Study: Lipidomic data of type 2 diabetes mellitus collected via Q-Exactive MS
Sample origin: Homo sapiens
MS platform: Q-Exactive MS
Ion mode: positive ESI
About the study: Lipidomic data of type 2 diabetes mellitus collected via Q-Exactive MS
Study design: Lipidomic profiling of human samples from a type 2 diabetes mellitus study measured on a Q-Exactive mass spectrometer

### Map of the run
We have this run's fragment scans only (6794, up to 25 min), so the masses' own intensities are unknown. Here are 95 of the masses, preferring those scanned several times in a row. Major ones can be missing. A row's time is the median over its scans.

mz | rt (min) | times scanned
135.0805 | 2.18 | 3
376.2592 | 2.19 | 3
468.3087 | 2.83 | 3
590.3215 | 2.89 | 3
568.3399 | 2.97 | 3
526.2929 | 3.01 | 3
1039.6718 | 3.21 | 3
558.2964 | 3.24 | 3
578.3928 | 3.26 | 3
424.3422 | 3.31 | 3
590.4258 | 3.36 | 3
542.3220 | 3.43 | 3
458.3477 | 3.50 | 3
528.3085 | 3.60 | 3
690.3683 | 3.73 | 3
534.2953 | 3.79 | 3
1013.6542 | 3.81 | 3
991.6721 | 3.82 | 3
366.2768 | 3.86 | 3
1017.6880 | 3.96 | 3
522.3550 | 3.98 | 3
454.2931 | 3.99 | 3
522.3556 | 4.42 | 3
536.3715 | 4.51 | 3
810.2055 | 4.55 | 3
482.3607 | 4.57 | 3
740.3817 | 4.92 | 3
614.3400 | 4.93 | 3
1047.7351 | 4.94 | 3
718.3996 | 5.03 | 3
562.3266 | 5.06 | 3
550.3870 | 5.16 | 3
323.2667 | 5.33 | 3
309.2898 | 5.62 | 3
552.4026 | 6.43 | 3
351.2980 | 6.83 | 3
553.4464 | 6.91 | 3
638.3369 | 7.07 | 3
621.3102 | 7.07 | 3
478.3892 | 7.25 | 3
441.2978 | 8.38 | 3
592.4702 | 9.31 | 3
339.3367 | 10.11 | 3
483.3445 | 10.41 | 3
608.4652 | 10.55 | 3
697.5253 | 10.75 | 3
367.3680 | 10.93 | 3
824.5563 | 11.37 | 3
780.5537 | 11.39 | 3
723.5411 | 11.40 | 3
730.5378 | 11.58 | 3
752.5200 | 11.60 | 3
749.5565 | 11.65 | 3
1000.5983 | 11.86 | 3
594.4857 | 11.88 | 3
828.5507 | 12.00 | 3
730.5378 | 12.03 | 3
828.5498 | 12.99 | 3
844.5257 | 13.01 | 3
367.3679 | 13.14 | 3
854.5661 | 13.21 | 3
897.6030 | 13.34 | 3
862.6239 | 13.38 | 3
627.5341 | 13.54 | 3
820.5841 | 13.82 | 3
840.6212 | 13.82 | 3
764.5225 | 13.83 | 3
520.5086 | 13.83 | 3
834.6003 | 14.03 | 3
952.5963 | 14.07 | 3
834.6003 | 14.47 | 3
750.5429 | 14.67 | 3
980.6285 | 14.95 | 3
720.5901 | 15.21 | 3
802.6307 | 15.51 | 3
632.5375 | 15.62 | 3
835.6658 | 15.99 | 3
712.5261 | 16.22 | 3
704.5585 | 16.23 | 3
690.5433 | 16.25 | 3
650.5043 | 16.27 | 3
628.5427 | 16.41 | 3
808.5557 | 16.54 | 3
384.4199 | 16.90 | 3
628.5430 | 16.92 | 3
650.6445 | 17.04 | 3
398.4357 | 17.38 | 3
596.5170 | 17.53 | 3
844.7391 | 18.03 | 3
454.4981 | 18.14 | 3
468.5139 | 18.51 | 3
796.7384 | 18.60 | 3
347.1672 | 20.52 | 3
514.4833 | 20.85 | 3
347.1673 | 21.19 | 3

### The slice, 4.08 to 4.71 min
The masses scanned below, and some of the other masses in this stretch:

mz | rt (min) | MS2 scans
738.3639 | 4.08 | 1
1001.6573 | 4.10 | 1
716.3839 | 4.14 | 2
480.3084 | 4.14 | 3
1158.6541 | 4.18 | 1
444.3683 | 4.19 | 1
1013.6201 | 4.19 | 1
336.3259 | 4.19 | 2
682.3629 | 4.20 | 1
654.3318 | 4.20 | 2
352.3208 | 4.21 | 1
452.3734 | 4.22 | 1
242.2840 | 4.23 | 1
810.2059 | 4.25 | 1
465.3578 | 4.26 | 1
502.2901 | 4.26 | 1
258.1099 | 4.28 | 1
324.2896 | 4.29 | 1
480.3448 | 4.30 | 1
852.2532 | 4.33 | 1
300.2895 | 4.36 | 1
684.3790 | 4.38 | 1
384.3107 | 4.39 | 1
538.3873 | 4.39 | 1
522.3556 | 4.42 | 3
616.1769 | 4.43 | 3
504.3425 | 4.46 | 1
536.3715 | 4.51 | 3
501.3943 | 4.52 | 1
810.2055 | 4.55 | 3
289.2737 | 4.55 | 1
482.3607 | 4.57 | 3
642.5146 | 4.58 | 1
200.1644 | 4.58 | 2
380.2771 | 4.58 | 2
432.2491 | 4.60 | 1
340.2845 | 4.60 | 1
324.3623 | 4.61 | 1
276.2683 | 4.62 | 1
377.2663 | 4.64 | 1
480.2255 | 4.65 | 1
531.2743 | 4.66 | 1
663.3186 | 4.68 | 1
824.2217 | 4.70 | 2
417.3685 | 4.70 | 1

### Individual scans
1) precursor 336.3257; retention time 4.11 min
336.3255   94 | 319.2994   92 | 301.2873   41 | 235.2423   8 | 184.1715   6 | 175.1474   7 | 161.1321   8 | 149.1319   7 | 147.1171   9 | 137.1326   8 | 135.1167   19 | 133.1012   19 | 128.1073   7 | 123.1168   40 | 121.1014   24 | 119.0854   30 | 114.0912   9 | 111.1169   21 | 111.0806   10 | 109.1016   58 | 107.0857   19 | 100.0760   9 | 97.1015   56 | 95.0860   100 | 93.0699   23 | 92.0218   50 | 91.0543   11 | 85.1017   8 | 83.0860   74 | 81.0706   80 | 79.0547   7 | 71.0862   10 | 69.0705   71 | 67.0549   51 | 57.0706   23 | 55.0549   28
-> Composition C22H42NO+; not identified further.
Assigned peaks:
- m/z 336.3255 precursor
- m/z 235.2423 C17H31+
- m/z 161.1321 C12H17+
- m/z 147.1171 C11H15+
- m/z 137.1326 C10H17+
- m/z 135.1167 C10H15+
- m/z 133.1012 C10H13+
- m/z 128.1073 C7H14NO+
- m/z 123.1168 C9H15+
- m/z 121.1014 C9H13+
- m/z 119.0854 C9H11+
- m/z 114.0912 C6H12NO+
- m/z 111.1169 C8H15+
- m/z 111.0806 C7H11O+
- m/z 109.1016 C8H13+
- m/z 107.0857 C8H11+
- m/z 100.0760 C5H10NO+
- m/z 97.1015 C7H13+
- m/z 95.0860 C7H11+
- m/z 93.0699 C7H9+
- m/z 91.0543 C7H7+
- m/z 85.1017 C6H13+
- m/z 83.0860 C6H11+
- m/z 81.0706 C6H9+
- m/z 79.0547 C6H7+
- m/z 71.0862 C5H11+
- m/z 69.0705 C5H9+
- m/z 67.0549 C5H7+
- m/z 57.0706 C4H9+
- m/z 55.0549 C4H7+

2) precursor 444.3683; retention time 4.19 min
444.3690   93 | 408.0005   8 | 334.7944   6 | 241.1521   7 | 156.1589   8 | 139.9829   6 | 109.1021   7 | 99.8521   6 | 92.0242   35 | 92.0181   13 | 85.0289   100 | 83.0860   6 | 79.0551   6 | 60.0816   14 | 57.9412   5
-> Fragments are those of a acylcarnitine. Mass fits CAR 18:0;O, C25H49NO5, as [M+H]+.
Assigned peaks:
- m/z 444.3690 precursor
- m/z 109.1021 C8H13+
- m/z 85.0289 C4H5O2+
- m/z 83.0860 C6H11+
- m/z 79.0551 C6H7+
- m/z 60.0816 C3H10N+

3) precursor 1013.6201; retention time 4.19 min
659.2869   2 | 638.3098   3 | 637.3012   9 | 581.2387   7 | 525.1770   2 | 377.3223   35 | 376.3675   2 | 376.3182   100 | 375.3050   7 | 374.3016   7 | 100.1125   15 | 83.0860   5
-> By mass alone: 100.1125 C6H14N+, 83.0860 C6H11+.

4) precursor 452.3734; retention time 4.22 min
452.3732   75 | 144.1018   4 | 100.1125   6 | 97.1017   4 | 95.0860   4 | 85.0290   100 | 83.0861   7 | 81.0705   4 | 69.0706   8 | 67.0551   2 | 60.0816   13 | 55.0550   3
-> Composition C27H50NO4+; not identified further. Likely class: Fatty Acyls.
Assigned peaks:
- m/z 452.3732 precursor
- m/z 100.1125 C6H14N+
- m/z 97.1017 C7H13+
- m/z 85.0290 C4H5O2+
- m/z 83.0861 C6H11+
- m/z 69.0706 C5H9+
- m/z 60.0816 C3H10N+

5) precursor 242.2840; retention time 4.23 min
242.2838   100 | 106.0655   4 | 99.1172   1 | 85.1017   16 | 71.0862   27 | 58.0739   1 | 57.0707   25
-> Composition C16H36N+; not identified further. Likely class: Organonitrogen compounds.
Assigned peaks:
- m/z 242.2838 precursor
- m/z 85.1017 C6H13+
- m/z 71.0862 C5H11+
- m/z 57.0707 C4H9+

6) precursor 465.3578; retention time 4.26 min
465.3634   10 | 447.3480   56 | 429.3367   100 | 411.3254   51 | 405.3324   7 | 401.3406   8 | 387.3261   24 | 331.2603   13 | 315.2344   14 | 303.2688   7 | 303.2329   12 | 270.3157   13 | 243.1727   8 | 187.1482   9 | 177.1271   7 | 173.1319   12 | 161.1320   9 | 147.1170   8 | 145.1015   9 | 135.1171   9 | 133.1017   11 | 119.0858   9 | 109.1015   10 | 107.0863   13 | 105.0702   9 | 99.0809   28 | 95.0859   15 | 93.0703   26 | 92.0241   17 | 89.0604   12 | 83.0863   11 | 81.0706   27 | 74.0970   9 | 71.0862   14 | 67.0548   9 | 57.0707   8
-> Composition C28H49O5+; not identified further.
Assigned peaks:
- m/z 465.3634 precursor
- m/z 447.3480 C28H47O4+ (H2O lost)
- m/z 429.3367 C28H45O3+ (2 H2O lost)
- m/z 387.3261 C26H43O2+ (C2H6O3 lost)
- m/z 303.2688 C21H35O+
- m/z 303.2329 C20H31O2+
- m/z 187.1482 C14H19+
- m/z 177.1271 C12H17O+
- m/z 161.1320 C12H17+
- m/z 147.1170 C11H15+
- m/z 145.1015 C11H13+
- m/z 135.1171 C10H15+
- m/z 133.1017 C10H13+
- m/z 119.0858 C9H11+
- m/z 109.1015 C8H13+
- m/z 107.0863 C8H11+
- m/z 105.0702 C8H9+
- m/z 99.0809 C6H11O+
- m/z 95.0859 C7H11+
- m/z 93.0703 C7H9+
- m/z 83.0863 C6H11+
- m/z 81.0706 C6H9+
- m/z 71.0862 C5H11+
- m/z 67.0548 C5H7+
- m/z 57.0707 C4H9+

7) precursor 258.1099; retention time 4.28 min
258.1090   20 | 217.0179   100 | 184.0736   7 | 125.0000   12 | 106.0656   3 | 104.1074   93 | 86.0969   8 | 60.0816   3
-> Composition C8H21NO6P+; not identified further. Likely class: Glycerophospholipids.
Assigned peaks:
- m/z 258.1090 precursor
- m/z 184.0736 C5H15NO4P+ (C3H6O2 lost)
- m/z 125.0000 C2H6O4P+
- m/z 104.1074 C5H14NO+
- m/z 86.0969 C5H12N+

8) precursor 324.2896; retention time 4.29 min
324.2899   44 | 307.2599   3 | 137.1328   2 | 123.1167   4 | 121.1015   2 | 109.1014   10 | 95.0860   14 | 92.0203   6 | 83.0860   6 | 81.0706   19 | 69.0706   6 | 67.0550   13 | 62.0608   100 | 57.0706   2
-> [M+H]+ of NAE 18:2, C20H37NO2.
Assigned peaks:
- m/z 324.2899 precursor
- m/z 109.1014 C8H13+
- m/z 95.0860 C7H11+
- m/z 83.0860 C6H11+
- m/z 81.0706 C6H9+
- m/z 69.0706 C5H9+
- m/z 67.0550 C5H7+
- m/z 62.0608 C2H8NO+

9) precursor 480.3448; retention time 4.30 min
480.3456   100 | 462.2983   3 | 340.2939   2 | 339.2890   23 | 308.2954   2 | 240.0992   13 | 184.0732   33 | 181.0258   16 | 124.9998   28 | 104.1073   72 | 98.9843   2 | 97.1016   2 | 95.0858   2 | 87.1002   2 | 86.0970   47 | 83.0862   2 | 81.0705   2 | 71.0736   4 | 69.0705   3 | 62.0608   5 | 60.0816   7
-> C24H51NO6P+; most likely C24H50NO6P as [M+H]+. No structure assigned. Likely class: Glycerophospholipids.
Assigned peaks:
- m/z 480.3456 precursor
- m/z 184.0732 C5H15NO4P+
- m/z 181.0258 C5H10O5P+
- m/z 124.9998 C2H6O4P+
- m/z 104.1073 C5H14NO+
- m/z 86.0970 C5H12N+
- m/z 69.0705 C5H9+
- m/z 62.0608 C2H8NO+
- m/z 60.0816 C3H10N+

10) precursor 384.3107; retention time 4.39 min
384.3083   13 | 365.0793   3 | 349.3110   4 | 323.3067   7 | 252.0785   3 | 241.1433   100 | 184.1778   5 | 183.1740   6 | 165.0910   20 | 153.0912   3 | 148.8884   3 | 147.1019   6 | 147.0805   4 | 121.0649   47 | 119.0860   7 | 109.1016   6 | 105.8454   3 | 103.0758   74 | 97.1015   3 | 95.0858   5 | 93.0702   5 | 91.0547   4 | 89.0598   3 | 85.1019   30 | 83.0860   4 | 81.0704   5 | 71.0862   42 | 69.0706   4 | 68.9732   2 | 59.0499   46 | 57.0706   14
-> C22H42NO4+; most likely C22H38O4 as [M+NH4]+. No structure assigned.
Assigned peaks:
- m/z 384.3083 precursor
- m/z 241.1433 C13H21O4+
- m/z 183.1740 C12H23O+
- m/z 165.0910 C10H13O2+
- m/z 147.1019 C7H15O3+
- m/z 121.0649 C8H9O+
- m/z 119.0860 C9H11+
- m/z 109.1016 C8H13+
- m/z 103.0758 C5H11O2+
- m/z 95.0858 C7H11+
- m/z 93.0702 C7H9+
- m/z 85.1019 C6H13+
- m/z 83.0860 C6H11+
- m/z 81.0704 C6H9+
- m/z 71.0862 C5H11+
- m/z 69.0706 C5H9+
- m/z 59.0499 C3H7O+
- m/z 57.0706 C4H9+
Candidates for C22H38O4 [M+NH4]+, with the chance of each:
- CCCCCCC(C)(C)c1ccc(OCCOCCOCCOC)cc1 (in silico) 0.13
- not listed 0.87

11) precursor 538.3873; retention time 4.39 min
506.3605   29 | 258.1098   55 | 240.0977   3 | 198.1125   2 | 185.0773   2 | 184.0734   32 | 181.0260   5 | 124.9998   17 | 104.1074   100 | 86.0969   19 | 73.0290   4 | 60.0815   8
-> Level 3: LPC 19:0 | C27H56NO7P | [M+H]+. Branching and the place of the chain on the backbone are not determined.
Assigned peaks:
- m/z 506.3605 C26H53NO6P+ (CH4O lost)
- m/z 184.0734 C5H15NO4P+
- m/z 181.0260 C5H10O5P+
- m/z 124.9998 C2H6O4P+
- m/z 104.1074 C5H14NO+
- m/z 86.0969 C5H12N+
- m/z 73.0290 C3H5O2+
- m/z 60.0815 C3H10N+

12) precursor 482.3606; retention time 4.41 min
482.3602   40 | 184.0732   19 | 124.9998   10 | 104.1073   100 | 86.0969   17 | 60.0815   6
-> LPC O-16:0, C24H52NO6P, [M+H]+ (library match). Class: ether lysophosphatidylcholine.
Assigned peaks:
- m/z 482.3602 precursor
- m/z 184.0732 C5H15NO4P+
- m/z 124.9998 C2H6O4P+
- m/z 104.1073 C5H14NO+
- m/z 86.0969 C5H12N+
- m/z 60.0815 C3H10N+

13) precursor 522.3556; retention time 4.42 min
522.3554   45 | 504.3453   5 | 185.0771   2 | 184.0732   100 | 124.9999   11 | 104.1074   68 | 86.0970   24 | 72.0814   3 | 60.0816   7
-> LPC 18:1, C26H52NO7P, [M+H]+; lysophosphatidylcholine by its class-specific fragments.
Assigned peaks:
- m/z 522.3554 precursor
- m/z 504.3453 C26H51NO6P+ (H2O lost)
- m/z 184.0732 C5H15NO4P+
- m/z 124.9999 C2H6O4P+
- m/z 104.1074 C5H14NO+
- m/z 86.0970 C5H12N+
- m/z 60.0816 C3H10N+

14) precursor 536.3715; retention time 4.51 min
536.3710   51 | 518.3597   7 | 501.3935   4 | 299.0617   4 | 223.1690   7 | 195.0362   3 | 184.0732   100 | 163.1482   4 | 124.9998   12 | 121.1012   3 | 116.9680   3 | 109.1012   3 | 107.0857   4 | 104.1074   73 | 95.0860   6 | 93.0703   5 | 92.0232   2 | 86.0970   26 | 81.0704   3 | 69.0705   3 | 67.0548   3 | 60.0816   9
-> [M+H]+ of LPC 19:1, C27H54NO7P (rule-based lipid annotation). The chain is known only by its carbons and double bonds.
Assigned peaks:
- m/z 536.3710 precursor
- m/z 223.1690 C14H23O2+
- m/z 184.0732 C5H15NO4P+
- m/z 124.9998 C2H6O4P+
- m/z 104.1074 C5H14NO+
- m/z 95.0860 C7H11+
- m/z 93.0703 C7H9+
- m/z 86.0970 C5H12N+
- m/z 60.0816 C3H10N+

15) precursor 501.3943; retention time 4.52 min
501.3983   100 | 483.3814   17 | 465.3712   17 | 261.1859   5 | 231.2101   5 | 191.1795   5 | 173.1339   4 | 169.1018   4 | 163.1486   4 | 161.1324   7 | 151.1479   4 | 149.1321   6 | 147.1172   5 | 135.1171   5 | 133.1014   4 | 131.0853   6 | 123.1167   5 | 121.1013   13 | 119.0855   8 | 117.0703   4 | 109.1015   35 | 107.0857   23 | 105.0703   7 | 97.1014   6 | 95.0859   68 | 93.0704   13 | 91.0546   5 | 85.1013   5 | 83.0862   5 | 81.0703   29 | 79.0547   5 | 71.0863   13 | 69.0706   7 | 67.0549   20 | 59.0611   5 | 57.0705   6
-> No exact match. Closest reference: Dipterocarpol, CC(C)=CCCC(C)(O)C1CCC2(C)C1CCC1C3(C)CCC(=O)C(C)(C)C3CCC12C ([M+H]+ 443.3884), shifted by +58.0055 (+C2H2O2). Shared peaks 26, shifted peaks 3. Likely C32H52O4, observed as [M+H]+. The scaffold is a hypothesis.
Assigned peaks:
- m/z 501.3983 precursor
- m/z 261.1859 C17H25O2+
- m/z 191.1795 C14H23+
- m/z 173.1339 C13H17+
- m/z 163.1486 C12H19+
- m/z 161.1324 C12H17+
- m/z 149.1321 C11H17+
- m/z 147.1172 C11H15+
- m/z 135.1171 C10H15+
- m/z 133.1014 C10H13+
- m/z 131.0853 C10H11+
- m/z 123.1167 C9H15+
- m/z 121.1013 C9H13+
- m/z 119.0855 C9H11+
- m/z 109.1015 C8H13+
- m/z 107.0857 C8H11+
- m/z 105.0703 C8H9+
- m/z 95.0859 C7H11+
- m/z 93.0704 C7H9+
- m/z 91.0546 C7H7+
- m/z 83.0862 C6H11+
- m/z 81.0703 C6H9+
- m/z 79.0547 C6H7+
- m/z 69.0706 C5H9+
- m/z 67.0549 C5H7+
- m/z 57.0705 C4H9+

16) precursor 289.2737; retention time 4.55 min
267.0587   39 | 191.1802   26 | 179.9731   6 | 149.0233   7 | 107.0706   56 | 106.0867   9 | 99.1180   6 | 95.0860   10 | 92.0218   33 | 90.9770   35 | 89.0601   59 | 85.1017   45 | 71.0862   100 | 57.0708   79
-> C17H37O3+; most likely C17H36O3 as [M+H]+. No structure assigned. Likely class: Organooxygen compounds.
Assigned peaks:
- m/z 191.1802 C14H23+
- m/z 107.0706 C4H11O3+
- m/z 99.1180 C7H15+
- m/z 95.0860 C7H11+
- m/z 85.1017 C6H13+
- m/z 71.0862 C5H11+
- m/z 57.0708 C4H9+
Candidates for C17H36O3 [M+H]+, with the chance of each:
- 2-(2-tridecoxyethoxy)ethanol, CCCCCCCCCCCCCOCCOCCO 0.27
- not listed 0.73

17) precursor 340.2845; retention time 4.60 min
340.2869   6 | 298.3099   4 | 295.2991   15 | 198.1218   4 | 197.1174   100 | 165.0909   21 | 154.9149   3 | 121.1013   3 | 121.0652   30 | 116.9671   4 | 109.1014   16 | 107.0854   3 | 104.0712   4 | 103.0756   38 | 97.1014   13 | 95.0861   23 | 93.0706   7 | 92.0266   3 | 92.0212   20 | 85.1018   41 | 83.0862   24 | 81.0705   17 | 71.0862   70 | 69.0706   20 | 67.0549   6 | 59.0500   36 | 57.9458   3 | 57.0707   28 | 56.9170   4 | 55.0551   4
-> C20H38NO3+; most likely C20H34O3 as [M+NH4]+. No structure assigned.
Assigned peaks:
- m/z 340.2869 precursor
- m/z 197.1174 C11H17O3+
- m/z 165.0909 C10H13O2+
- m/z 121.0652 C8H9O+
- m/z 109.1014 C8H13+
- m/z 103.0756 C5H11O2+
- m/z 97.1014 C7H13+
- m/z 95.0861 C7H11+
- m/z 93.0706 C7H9+
- m/z 85.1018 C6H13+
- m/z 83.0862 C6H11+
- m/z 81.0705 C6H9+
- m/z 71.0862 C5H11+
- m/z 69.0706 C5H9+
- m/z 67.0549 C5H7+
- m/z 59.0500 C3H7O+
- m/z 57.0707 C4H9+

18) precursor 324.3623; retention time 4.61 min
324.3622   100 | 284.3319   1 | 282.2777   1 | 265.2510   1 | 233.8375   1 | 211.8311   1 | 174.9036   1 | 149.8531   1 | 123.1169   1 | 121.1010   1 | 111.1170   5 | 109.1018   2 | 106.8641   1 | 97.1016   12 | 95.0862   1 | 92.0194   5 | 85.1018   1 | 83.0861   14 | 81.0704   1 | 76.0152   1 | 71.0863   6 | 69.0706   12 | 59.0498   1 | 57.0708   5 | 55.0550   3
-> Composition C22H46N+; not identified further.
Assigned peaks:
- m/z 324.3622 precursor
- m/z 284.3319 C19H42N+ (C3H4 lost)
- m/z 123.1169 C9H15+
- m/z 111.1170 C8H15+
- m/z 109.1018 C8H13+
- m/z 97.1016 C7H13+
- m/z 95.0862 C7H11+
- m/z 85.1018 C6H13+
- m/z 83.0861 C6H11+
- m/z 81.0704 C6H9+
- m/z 71.0863 C5H11+
- m/z 69.0706 C5H9+
- m/z 57.0708 C4H9+
- m/z 55.0550 C4H7+

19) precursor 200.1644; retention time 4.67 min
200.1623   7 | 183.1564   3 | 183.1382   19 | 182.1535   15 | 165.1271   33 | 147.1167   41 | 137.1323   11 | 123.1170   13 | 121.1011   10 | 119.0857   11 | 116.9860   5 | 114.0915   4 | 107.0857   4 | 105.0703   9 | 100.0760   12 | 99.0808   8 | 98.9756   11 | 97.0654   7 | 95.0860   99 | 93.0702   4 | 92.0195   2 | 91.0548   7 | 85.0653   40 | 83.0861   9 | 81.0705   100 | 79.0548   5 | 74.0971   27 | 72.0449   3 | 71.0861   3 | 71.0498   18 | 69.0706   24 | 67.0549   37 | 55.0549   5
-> Composition C11H22NO2+; not identified further.
Assigned peaks:
- m/z 183.1382 C11H19O2+ (NH3 lost)
- m/z 165.1271 C11H17O+ (H2O + NH3 lost)
- m/z 147.1167 C11H15+ (2 H2O + NH3 lost)
- m/z 137.1323 C10H17+ (CH5NO2 lost)
- m/z 123.1170 C9H15+ (C2H7NO2 lost)
- m/z 121.1011 C9H13+
- m/z 119.0857 C9H11+
- m/z 105.0703 C8H9+
- m/z 100.0760 C5H10NO+
- m/z 99.0808 C6H11O+
- m/z 97.0654 C6H9O+
- m/z 95.0860 C7H11+
- m/z 91.0548 C7H7+
- m/z 85.0653 C5H9O+
- m/z 83.0861 C6H11+
- m/z 81.0705 C6H9+
- m/z 79.0548 C6H7+
- m/z 74.0971 C4H12N+
- m/z 71.0498 C4H7O+
- m/z 69.0706 C5H9+
- m/z 67.0549 C5H7+
- m/z 55.0549 C4H7+

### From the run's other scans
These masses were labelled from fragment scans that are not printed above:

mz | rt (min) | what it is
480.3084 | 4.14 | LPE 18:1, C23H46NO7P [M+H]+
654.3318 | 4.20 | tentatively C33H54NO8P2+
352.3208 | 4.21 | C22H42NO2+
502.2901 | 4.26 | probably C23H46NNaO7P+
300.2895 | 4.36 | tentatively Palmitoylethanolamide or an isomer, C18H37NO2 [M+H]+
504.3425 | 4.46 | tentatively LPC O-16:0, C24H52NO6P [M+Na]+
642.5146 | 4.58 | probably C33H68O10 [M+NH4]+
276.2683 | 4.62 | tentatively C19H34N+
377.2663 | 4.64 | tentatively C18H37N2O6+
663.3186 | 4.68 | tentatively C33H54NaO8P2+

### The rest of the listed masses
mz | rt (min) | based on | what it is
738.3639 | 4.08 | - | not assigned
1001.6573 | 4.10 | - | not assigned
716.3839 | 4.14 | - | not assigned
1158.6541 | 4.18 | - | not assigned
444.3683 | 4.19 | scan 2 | CAR 18:0;O, C25H49NO5 [M+H]+
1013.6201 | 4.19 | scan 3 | not assigned
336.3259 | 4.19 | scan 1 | C22H42NO+
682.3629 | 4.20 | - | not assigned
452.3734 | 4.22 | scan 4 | C27H50NO4+
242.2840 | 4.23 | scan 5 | C16H36N+
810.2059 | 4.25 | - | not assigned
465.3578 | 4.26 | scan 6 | C28H49O5+
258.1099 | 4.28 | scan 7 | C8H21NO6P+
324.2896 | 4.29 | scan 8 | NAE 18:2, C20H37NO2 [M+H]+
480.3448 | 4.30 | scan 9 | probably C24H50NO6P [M+H]+
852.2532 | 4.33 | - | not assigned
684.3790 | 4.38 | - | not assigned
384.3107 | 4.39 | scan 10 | probably C22H38O4 [M+NH4]+
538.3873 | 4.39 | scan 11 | LPC 19:0, C27H56NO7P [M+H]+
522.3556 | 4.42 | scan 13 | LPC 18:1, C26H52NO7P [M+H]+
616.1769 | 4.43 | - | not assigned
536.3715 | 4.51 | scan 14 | LPC 19:1, C27H54NO7P [M+H]+
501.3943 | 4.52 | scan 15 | probably C32H52O4 [M+H]+
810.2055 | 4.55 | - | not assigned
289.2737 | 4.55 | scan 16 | probably C17H36O3 [M+H]+
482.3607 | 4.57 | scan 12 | putatively LPC O-16:0, C24H52NO6P [M+H]+
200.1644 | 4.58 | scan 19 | C11H22NO2+
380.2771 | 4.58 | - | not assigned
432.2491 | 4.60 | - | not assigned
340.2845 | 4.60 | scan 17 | probably C20H34O3 [M+NH4]+
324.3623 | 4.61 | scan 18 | C22H46N+
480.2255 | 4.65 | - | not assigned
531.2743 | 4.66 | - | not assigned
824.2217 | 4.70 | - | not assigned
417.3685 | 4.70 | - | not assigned